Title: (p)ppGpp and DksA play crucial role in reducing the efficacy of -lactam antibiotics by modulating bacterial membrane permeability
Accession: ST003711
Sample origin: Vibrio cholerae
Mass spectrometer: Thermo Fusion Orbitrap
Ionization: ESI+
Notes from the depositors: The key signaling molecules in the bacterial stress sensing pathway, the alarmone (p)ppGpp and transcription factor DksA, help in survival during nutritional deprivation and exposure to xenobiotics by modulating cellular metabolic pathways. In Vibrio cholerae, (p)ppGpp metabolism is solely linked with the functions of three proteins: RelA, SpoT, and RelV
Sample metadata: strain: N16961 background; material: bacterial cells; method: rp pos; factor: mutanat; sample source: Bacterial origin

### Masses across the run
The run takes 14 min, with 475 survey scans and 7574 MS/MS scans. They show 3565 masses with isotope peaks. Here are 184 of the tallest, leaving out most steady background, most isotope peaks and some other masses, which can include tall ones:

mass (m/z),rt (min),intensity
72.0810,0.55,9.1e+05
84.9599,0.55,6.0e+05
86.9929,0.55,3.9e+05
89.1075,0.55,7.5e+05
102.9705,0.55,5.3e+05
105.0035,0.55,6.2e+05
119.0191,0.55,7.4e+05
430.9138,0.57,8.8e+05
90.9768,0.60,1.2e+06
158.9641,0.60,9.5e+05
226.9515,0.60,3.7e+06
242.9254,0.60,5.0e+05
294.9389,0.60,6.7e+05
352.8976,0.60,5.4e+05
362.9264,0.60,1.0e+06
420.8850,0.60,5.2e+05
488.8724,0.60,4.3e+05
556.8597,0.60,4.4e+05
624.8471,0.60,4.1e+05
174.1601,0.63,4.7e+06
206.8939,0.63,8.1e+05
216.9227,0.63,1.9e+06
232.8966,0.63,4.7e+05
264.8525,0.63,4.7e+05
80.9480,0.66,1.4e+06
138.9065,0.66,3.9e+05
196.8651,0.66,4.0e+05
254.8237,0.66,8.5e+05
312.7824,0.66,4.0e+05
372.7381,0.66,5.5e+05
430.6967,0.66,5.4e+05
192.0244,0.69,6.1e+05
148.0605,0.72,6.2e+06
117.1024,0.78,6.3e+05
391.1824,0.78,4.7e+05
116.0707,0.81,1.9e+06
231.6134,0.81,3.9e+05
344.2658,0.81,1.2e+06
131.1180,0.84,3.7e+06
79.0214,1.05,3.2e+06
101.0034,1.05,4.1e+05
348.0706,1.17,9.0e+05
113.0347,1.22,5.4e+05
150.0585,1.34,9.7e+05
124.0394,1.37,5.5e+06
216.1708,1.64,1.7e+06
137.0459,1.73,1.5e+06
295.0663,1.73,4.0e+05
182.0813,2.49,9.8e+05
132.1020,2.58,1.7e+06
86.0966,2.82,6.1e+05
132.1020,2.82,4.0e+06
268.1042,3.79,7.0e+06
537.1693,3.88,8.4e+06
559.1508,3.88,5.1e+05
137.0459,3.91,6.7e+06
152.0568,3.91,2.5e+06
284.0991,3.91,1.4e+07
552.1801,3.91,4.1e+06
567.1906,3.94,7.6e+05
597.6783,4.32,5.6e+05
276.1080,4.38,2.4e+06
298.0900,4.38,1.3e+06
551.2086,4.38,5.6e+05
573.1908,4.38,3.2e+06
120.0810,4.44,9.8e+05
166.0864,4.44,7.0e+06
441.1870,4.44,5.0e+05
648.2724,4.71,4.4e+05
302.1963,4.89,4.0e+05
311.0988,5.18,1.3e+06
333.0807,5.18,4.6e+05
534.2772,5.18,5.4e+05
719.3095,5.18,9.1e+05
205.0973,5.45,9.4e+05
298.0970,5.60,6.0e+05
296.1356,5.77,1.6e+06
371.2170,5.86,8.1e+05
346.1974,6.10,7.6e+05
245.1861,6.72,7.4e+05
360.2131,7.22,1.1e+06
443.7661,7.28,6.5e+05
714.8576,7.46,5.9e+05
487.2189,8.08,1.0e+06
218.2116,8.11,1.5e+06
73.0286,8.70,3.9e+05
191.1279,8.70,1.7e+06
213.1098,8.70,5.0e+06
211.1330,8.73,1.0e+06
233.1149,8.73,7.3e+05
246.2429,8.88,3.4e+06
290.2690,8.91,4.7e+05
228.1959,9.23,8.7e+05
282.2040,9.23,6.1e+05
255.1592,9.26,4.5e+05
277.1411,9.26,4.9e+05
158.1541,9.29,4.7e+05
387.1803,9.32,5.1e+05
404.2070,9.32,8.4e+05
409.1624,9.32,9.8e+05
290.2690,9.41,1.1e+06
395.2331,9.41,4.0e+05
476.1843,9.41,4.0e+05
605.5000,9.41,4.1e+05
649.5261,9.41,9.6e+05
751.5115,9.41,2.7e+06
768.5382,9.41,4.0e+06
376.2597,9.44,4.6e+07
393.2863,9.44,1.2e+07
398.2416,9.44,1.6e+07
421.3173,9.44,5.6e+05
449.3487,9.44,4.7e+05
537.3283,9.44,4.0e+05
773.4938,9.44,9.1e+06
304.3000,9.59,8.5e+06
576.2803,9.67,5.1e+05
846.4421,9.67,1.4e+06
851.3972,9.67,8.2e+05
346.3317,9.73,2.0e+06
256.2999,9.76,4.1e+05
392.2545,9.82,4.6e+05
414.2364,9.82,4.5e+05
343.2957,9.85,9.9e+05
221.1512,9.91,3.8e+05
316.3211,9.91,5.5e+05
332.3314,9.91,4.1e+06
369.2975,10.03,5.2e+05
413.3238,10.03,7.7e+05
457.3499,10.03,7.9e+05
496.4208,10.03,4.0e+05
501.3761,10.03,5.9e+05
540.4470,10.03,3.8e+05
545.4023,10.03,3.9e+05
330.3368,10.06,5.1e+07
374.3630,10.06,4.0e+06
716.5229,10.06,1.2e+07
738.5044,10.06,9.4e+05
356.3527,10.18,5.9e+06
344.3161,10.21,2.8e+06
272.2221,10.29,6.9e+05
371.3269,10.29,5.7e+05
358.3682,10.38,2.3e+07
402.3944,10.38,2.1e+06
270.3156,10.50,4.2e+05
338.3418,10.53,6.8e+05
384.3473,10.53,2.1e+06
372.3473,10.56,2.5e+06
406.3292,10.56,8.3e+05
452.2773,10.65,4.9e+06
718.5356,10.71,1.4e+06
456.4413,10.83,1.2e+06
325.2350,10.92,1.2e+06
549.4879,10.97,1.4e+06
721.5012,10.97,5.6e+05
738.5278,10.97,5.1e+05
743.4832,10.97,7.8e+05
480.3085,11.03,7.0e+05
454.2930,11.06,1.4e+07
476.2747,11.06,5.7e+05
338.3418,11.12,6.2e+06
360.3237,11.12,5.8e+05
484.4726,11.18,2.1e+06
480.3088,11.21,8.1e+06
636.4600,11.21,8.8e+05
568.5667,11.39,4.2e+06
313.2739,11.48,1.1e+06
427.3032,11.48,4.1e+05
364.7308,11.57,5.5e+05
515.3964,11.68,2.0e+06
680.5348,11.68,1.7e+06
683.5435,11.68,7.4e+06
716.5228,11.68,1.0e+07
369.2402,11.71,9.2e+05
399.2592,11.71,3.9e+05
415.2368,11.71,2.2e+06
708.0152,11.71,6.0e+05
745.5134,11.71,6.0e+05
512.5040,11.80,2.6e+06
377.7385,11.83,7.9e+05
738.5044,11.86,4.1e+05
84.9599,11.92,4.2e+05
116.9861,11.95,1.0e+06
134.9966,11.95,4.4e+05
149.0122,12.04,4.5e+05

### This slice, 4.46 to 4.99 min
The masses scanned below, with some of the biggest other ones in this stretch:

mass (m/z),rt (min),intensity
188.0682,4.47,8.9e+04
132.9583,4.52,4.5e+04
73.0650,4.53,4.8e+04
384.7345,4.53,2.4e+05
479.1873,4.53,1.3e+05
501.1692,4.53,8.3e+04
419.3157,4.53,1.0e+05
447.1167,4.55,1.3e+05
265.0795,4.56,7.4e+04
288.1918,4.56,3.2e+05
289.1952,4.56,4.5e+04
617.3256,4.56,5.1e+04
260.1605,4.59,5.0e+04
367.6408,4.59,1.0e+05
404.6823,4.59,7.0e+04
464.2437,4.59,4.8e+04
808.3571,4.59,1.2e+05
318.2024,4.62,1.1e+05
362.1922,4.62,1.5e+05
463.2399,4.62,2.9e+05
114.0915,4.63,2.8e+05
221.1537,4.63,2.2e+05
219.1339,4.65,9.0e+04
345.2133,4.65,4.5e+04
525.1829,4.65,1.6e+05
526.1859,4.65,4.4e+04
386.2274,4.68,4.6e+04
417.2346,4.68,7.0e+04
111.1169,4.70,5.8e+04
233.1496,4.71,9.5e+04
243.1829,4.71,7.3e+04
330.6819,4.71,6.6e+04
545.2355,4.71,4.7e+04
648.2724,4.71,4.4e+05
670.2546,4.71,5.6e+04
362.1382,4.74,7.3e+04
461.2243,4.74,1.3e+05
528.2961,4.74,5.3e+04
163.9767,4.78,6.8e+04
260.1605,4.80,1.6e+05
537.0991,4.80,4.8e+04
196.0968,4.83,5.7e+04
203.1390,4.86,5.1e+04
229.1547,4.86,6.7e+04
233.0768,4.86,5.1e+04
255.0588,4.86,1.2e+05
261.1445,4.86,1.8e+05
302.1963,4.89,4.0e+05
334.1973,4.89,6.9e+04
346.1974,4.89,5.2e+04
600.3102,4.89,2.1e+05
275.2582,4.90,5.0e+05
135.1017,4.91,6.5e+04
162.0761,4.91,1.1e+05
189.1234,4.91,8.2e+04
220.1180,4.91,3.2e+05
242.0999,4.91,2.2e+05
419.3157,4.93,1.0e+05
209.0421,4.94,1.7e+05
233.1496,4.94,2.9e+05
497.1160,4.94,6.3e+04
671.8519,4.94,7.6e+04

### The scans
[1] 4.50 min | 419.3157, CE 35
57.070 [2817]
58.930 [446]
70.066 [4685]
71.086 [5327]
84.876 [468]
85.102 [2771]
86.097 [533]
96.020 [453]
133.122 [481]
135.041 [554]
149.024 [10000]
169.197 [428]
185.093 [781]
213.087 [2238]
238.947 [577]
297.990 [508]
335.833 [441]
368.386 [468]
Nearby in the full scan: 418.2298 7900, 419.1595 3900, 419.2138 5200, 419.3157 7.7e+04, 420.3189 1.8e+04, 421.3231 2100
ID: By mass alone: 86.097 C5H12N+, 85.102 C6H13+, 71.086 C5H11+, 70.066 C4H8N+, 57.070 C4H9+. Possible markers: 70.066 (proline immonium). Formula: undetermined. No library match.

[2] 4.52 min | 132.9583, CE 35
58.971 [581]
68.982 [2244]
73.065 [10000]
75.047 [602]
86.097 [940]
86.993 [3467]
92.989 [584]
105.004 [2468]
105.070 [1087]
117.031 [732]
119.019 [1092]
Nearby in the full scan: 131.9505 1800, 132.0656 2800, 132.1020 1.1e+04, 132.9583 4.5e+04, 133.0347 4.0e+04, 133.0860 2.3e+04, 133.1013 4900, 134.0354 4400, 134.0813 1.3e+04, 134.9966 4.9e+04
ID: Formula: undetermined. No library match. The spectrum may be mixed.

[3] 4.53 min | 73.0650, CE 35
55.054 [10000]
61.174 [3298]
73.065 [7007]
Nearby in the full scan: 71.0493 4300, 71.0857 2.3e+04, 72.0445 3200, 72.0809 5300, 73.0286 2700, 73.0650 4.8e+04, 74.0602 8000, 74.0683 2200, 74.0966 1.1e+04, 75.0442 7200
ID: Composition C4H9O+; not identified further. A better scan would help confirm this.
Ranked candidates for C4H8O [M+H]+:
2-methylpropanal, CC(C)C=O, p=13%
Butanone, CCC(C)=O, p=7%
none of these, p=80%
Peaks:
55.054: C4H7+ (loss of H2O)
73.065: C4H9O+ precursor

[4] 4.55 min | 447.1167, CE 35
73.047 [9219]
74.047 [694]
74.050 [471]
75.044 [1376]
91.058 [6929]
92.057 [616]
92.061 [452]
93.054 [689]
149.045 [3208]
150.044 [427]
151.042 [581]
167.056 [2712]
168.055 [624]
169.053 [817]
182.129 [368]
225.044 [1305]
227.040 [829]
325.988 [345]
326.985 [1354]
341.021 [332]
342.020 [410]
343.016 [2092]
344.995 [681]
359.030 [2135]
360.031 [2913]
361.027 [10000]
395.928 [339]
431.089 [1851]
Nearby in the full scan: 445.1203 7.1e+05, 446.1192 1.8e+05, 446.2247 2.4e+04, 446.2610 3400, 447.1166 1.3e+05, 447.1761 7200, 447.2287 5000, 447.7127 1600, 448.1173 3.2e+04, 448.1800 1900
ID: By mass alone: 149.045 C5H9O5+, 75.044 C3H7O2+. Formula: undetermined. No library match.

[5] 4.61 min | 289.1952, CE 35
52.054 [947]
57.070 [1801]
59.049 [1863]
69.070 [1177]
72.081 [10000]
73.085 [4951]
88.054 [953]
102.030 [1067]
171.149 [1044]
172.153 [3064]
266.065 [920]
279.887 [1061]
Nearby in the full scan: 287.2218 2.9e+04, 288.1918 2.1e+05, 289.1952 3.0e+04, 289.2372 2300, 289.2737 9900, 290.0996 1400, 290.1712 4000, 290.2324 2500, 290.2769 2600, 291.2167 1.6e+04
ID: Likely formula C13H25N3O4 ([M+H]+, ion C13H26N3O4+). The selected precursor is its M+1 isotope peak.

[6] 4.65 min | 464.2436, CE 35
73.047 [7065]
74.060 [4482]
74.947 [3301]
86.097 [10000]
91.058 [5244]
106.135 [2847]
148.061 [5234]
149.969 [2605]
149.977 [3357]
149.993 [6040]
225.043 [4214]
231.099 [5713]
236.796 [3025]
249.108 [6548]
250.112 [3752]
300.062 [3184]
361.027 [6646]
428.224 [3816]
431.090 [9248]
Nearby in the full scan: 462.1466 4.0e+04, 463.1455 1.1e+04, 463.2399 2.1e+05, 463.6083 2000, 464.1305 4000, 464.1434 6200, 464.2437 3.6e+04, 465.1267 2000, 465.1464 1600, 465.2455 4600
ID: Composition C19H35N4O9+; not identified further. The selected precursor is its M+1 isotope peak.

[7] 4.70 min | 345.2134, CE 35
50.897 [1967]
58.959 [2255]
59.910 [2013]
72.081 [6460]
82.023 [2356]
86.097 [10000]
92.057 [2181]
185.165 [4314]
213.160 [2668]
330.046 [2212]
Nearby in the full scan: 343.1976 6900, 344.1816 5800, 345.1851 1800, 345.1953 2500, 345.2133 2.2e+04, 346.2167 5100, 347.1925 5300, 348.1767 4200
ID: Best ion formula, uncertain: C15H29N4O5+. This spectrum alone may not be enough to confirm it.
Peaks:
72.081: C4H10N+
86.097: C5H12N+
185.165: C10H21N2O+

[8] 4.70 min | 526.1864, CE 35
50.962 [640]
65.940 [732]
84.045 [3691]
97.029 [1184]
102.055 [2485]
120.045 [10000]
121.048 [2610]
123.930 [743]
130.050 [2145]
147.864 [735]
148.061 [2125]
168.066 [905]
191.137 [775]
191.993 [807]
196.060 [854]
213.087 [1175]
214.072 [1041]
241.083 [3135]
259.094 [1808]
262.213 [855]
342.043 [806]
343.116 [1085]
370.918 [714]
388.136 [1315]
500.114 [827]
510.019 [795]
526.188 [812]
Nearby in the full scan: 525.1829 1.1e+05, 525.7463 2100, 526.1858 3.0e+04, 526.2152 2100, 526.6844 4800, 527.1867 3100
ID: [M+H]+ of C22H28N4O11; best candidate, uncertain: Nc1ccc(C(=O)NC(CCC(=O)NC(CCC(=O)NC(CCC(=O)O)C(=O)O)C(=O)O)C(=O)O)cc1. The selected precursor is its M+1 isotope peak.

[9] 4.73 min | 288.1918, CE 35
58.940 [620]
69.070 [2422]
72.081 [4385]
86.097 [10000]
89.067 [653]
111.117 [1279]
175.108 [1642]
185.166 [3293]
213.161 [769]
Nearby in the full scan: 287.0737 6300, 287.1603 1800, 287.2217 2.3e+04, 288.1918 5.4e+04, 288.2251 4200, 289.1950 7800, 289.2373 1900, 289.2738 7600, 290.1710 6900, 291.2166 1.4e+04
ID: Likely formula C13H25N3O4 ([M+H]+, ion C13H26N3O4+).
Ranked candidates for C13H25N3O4 [M+H]+:
Ile-Val-Gly, CCC(C)C(N)C(=O)NC(C(=O)NCC(=O)O)C(C)C, p=43%
Val-Ile-Gly, CCC(C)C(NC(=O)C(N)C(C)C)C(=O)NCC(=O)O, p=4%
none of these, p=53%
Peaks:
69.070: C5H9+
72.081: C4H10N+
86.097: C5H12N+
111.117: C8H15+
175.108: C7H15N2O3+
185.166: C10H21N2O+
213.161: C11H21N2O2+ (loss of C2H5NO2)

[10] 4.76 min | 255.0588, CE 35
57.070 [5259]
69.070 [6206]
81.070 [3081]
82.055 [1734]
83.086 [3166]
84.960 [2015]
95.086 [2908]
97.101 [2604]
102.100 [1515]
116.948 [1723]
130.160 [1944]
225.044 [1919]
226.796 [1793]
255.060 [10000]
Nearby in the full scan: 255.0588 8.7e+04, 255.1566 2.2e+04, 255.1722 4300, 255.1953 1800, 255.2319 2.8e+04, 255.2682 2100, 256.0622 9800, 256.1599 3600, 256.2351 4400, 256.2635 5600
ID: Composition C8H12N2NaO6+; not identified further. This ion alone may not settle the call.
Peaks:
57.070: C4H9+
69.070: C5H9+
81.070: C6H9+
83.086: C6H11+
95.086: C7H11+
255.060: C8H12N2NaO6+ precursor

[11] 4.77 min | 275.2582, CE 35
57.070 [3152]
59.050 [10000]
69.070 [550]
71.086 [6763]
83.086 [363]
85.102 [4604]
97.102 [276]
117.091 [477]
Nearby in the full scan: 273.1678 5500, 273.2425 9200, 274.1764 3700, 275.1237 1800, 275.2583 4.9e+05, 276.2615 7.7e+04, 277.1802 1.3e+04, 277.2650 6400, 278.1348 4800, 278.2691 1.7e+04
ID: Likely formula C16H34O3 ([M+H]+, ion C16H35O3+).
Ranked candidates for C16H34O3 [M+H]+:
1-(1-decoxypropan-2-yloxy)propan-2-ol, CCCCCCCCCCOCC(C)OCC(C)O, p=11%
CC(C)CCCC(C)CCOCC(C)OCC(C)O (in silico), p=8%
none of these, p=81%
Peaks:
57.070: C4H9+
59.050: C3H7O+
69.070: C5H9+
71.086: C5H11+
85.102: C6H13+
117.091: C6H13O2+

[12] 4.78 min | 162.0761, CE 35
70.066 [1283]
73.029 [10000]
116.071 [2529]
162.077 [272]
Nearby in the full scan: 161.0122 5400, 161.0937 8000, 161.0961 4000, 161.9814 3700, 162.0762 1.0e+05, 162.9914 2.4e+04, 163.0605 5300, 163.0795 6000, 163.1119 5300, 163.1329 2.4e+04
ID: Composition C6H12NO4+; not identified further.
Peaks:
70.066: C4H8N+ (loss of C2H4O4)
73.029: C3H5O2+ (loss of C3H7NO2)
116.071: C5H10NO2+ (loss of CH2O2)
162.077: C6H12NO4+ precursor

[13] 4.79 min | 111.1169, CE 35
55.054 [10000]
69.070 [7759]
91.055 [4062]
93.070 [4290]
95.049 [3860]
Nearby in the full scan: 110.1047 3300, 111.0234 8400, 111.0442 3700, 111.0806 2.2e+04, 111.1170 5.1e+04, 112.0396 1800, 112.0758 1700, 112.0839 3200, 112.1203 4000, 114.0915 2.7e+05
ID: Composition C8H15+; not identified further.
Peaks:
55.054: C4H7+ (loss of C4H8)
69.070: C5H9+ (loss of C3H6)

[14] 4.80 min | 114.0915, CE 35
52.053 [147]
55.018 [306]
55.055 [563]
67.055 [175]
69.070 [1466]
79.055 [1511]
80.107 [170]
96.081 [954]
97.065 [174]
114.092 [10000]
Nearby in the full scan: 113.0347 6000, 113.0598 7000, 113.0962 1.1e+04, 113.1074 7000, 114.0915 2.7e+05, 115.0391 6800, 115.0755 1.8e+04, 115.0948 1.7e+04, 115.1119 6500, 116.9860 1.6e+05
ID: Composition C6H12NO+; not identified further.
Peaks:
55.018: C3H3O+ (loss of C3H9N)
55.055: C4H7+ (loss of C2H5NO)
67.055: C5H7+ (loss of CH5NO)
69.070: C5H9+ (loss of CH3NO)
79.055: C6H7+ (loss of H2O + NH3)
96.081: C6H10N+ (loss of H2O)
97.065: C6H9O+ (loss of NH3)
114.092: C6H12NO+ precursor

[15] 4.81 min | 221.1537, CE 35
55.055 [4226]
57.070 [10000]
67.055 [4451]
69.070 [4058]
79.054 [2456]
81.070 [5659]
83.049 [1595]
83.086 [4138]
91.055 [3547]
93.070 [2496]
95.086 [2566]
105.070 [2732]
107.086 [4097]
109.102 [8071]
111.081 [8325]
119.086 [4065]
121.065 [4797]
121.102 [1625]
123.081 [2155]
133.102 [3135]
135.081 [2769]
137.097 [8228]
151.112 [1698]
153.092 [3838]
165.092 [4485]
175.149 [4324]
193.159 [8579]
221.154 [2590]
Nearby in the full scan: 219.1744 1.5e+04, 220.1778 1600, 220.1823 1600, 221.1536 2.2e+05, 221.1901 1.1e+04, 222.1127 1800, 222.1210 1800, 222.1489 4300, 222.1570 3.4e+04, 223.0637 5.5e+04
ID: Composition C14H21O2+; not identified further.
Peaks:
55.055: C4H7+
57.070: C4H9+
67.055: C5H7+
69.070: C5H9+
79.054: C6H7+
81.070: C6H9+
83.049: C5H7O+
83.086: C6H11+
91.055: C7H7+
93.070: C7H9+
95.086: C7H11+
105.070: C8H9+
107.086: C8H11+
109.102: C8H13+
111.081: C7H11O+
119.086: C9H11+
121.065: C8H9O+
121.102: C9H13+
123.081: C8H11O+ (loss of C6H10O)
133.102: C10H13+ (loss of C4H8O2)
135.081: C9H11O+ (loss of C5H10O)
137.097: C9H13O+ (loss of C5H8O)
151.112: C10H15O+ (loss of C4H6O)
153.092: C9H13O2+ (loss of C5H8)
165.092: C10H13O2+ (loss of C4H8)
175.149: C13H19+ (loss of CH2O2)
193.159: C13H21O+ (loss of CO)
221.154: C14H21O2+ precursor

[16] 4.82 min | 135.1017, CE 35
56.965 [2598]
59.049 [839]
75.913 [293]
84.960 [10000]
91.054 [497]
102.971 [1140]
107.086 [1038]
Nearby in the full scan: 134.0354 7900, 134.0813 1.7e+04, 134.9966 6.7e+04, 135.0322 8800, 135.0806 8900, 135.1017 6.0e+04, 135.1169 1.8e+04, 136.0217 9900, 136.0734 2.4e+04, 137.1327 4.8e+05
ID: Best ion formula, uncertain: C6H15O3+. Some main peaks are unassigned, so the spectrum may be mixed. The spectrum may be mixed.

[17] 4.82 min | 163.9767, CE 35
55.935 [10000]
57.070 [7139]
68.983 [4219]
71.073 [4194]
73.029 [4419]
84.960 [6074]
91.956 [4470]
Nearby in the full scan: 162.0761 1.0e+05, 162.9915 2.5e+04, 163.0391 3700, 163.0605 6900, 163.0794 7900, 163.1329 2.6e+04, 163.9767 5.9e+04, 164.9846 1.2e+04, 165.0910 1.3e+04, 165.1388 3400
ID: Likely iron adduct ion: FeC3H8O4+.

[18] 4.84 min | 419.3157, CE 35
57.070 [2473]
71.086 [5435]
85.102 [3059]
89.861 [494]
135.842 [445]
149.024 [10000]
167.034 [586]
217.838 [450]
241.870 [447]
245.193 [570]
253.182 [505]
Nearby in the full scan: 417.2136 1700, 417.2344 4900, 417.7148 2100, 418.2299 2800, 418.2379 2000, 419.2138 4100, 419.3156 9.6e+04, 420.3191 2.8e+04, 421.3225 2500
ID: Formula only (level 4): C26H42O4, [M+H]+.
Peaks:
57.070: C4H9+
71.086: C5H11+
85.102: C6H13+
149.024: C8H5O3+
167.034: C8H7O4+

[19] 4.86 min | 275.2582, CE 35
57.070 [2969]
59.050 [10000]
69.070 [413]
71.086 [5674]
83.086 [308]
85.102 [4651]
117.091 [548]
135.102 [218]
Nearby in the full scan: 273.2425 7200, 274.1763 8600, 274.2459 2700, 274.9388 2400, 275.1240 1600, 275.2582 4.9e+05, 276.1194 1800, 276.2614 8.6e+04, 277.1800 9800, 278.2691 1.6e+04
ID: Likely formula C16H34O3 ([M+H]+, ion C16H35O3+).
Ranked candidates for C16H34O3 [M+H]+:
1-(1-decoxypropan-2-yloxy)propan-2-ol, CCCCCCCCCCOCC(C)OCC(C)O, p=11%
CC(C)CCCC(C)CCOCC(C)OCC(C)O (in silico), p=8%
none of these, p=81%
Peaks:
57.070: C4H9+
59.050: C3H7O+
69.070: C5H9+
71.086: C5H11+
85.102: C6H13+
117.091: C6H13O2+

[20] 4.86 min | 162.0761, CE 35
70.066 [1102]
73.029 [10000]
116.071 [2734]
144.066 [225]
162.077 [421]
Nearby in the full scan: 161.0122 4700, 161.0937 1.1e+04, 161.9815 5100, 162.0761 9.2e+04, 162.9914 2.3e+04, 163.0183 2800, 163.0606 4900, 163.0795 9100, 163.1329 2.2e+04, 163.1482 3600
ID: Composition C6H12NO4+; not identified further.
Peaks:
70.066: C4H8N+ (loss of C2H4O4)
73.029: C3H5O2+ (loss of C3H7NO2)
116.071: C5H10NO2+ (loss of CH2O2)
162.077: C6H12NO4+ precursor

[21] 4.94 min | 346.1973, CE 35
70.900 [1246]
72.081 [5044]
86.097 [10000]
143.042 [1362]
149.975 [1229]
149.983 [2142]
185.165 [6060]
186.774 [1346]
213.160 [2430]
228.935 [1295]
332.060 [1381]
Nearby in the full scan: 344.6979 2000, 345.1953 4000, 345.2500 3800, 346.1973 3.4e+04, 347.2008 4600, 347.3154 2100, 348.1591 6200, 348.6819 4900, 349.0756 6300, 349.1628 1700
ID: [M+H]+ of C15H27N3O6; a weak lead is Leu-Asp-Val, CC(C)CC(N)C(=O)NC(CC(=O)O)C(=O)NC(C(=O)O)C(C)C or something close to it.
Peaks:
72.081: C4H10N+
86.097: C5H12N+
185.165: C10H21N2O+
213.160: C11H21N2O2+

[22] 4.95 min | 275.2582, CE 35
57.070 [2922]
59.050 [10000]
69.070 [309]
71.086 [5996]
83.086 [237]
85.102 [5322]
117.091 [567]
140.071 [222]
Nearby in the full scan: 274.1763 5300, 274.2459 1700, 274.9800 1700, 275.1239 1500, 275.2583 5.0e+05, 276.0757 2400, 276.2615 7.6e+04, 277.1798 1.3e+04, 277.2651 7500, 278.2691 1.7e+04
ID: Likely formula C16H34O3 ([M+H]+, ion C16H35O3+).
Ranked candidates for C16H34O3 [M+H]+:
1-(1-decoxypropan-2-yloxy)propan-2-ol, CCCCCCCCCCOCC(C)OCC(C)O, p=11%
CC(C)CCCC(C)CCOCC(C)OCC(C)O (in silico), p=8%
none of these, p=81%
Peaks:
57.070: C4H9+
59.050: C3H7O+
71.086: C5H11+
85.102: C6H13+
117.091: C6H13O2+

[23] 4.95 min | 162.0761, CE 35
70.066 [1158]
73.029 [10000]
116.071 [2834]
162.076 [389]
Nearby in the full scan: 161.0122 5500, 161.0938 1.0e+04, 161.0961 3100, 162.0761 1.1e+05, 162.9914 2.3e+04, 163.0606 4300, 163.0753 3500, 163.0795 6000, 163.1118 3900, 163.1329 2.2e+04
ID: Composition C6H12NO4+; not identified further.
Peaks:
70.066: C4H8N+ (loss of C2H4O4)
73.029: C3H5O2+ (loss of C3H7NO2)
116.071: C5H10NO2+ (loss of CH2O2)
162.076: C6H12NO4+ precursor

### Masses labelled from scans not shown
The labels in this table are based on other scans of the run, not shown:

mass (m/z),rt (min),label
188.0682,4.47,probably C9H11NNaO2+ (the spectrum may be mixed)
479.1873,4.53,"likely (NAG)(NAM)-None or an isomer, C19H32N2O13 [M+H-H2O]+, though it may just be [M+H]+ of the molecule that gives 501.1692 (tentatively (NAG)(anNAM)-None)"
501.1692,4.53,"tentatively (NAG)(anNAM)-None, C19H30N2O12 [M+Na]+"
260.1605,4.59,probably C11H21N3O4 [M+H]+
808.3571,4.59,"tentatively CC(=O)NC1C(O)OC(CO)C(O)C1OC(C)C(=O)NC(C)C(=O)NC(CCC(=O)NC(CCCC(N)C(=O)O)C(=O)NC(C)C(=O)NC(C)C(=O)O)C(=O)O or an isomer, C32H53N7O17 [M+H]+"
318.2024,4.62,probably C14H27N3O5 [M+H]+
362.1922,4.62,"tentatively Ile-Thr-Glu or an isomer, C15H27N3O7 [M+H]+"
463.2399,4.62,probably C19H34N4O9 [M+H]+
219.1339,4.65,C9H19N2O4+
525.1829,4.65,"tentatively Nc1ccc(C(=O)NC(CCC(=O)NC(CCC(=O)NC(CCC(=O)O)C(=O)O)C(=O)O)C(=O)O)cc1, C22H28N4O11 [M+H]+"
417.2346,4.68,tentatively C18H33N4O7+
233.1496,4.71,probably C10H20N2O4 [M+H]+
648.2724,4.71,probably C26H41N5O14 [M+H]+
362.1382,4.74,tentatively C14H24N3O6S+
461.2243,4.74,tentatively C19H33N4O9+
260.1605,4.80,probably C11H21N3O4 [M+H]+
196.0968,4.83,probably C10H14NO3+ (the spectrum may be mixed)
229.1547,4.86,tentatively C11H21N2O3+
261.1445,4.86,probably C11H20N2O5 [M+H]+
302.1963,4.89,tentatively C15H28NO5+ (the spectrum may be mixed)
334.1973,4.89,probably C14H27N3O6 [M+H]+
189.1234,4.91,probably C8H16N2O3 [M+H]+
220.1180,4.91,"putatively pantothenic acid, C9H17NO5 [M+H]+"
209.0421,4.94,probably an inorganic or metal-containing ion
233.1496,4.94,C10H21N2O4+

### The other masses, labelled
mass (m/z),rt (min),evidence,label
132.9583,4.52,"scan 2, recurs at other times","not assigned (perhaps background, or a peak's tail)"
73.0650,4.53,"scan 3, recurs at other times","probably C4H9O+ (perhaps background, or a peak's tail)"
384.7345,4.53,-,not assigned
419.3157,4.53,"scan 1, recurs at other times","not assigned (perhaps background, or a peak's tail)"
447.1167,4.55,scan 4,not assigned
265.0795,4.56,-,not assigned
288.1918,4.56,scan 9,probably C13H25N3O4 [M+H]+
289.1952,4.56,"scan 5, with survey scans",probably an isotope peak of 288.1918
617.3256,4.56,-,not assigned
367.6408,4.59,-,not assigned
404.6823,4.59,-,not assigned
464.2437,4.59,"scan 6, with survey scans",probably an isotope peak of 463.2399
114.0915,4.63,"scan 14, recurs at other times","C6H12NO+ (perhaps background, or a peak's tail)"
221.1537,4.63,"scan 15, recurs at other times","C14H21O2+ (perhaps background, or a peak's tail)"
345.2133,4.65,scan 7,tentatively C15H29N4O5+
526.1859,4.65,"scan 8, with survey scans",probably an isotope peak of 525.1829
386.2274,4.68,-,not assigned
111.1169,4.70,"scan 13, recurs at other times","C8H15+ (perhaps background, or a peak's tail)"
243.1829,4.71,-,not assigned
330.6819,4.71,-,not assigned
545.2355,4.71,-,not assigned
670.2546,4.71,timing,probably [M+Na]+ of the molecule that gives 648.2724 (C26H41N5O14)
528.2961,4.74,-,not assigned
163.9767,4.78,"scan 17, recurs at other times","probably an iron adduct ion (perhaps background, or a peak's tail)"
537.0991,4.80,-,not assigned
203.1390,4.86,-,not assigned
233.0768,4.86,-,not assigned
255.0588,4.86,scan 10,probably C8H12N2NaO6+
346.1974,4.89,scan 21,"tentatively Leu-Asp-Val or an isomer, C15H27N3O6 [M+H]+"
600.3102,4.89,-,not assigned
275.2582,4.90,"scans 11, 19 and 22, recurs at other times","probably C16H34O3 [M+H]+ (perhaps background, or a peak's tail)"
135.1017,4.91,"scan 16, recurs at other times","tentatively C6H15O3+ (the spectrum may be mixed) (perhaps background, or a peak's tail)"
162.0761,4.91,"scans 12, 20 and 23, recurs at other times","C6H12NO4+ (perhaps background, or a peak's tail)"
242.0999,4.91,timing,probably [M+Na]+ of the molecule that gives 220.1180 (putatively pantothenic acid)
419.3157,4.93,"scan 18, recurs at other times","probably C26H42O4 [M+H]+ (perhaps background, or a peak's tail)"
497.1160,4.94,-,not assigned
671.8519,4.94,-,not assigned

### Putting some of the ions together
- At 4.71 min, 2 masses probably come from one molecule, C26H41N5O14: 648.2724 [M+H]+ and 670.2546 [M+Na]+.
- At 4.91 min, 2 masses probably come from one molecule, putatively pantothenic acid (C9H17NO5): 220.1180 [M+H]+ and 242.0999 [M+Na]+.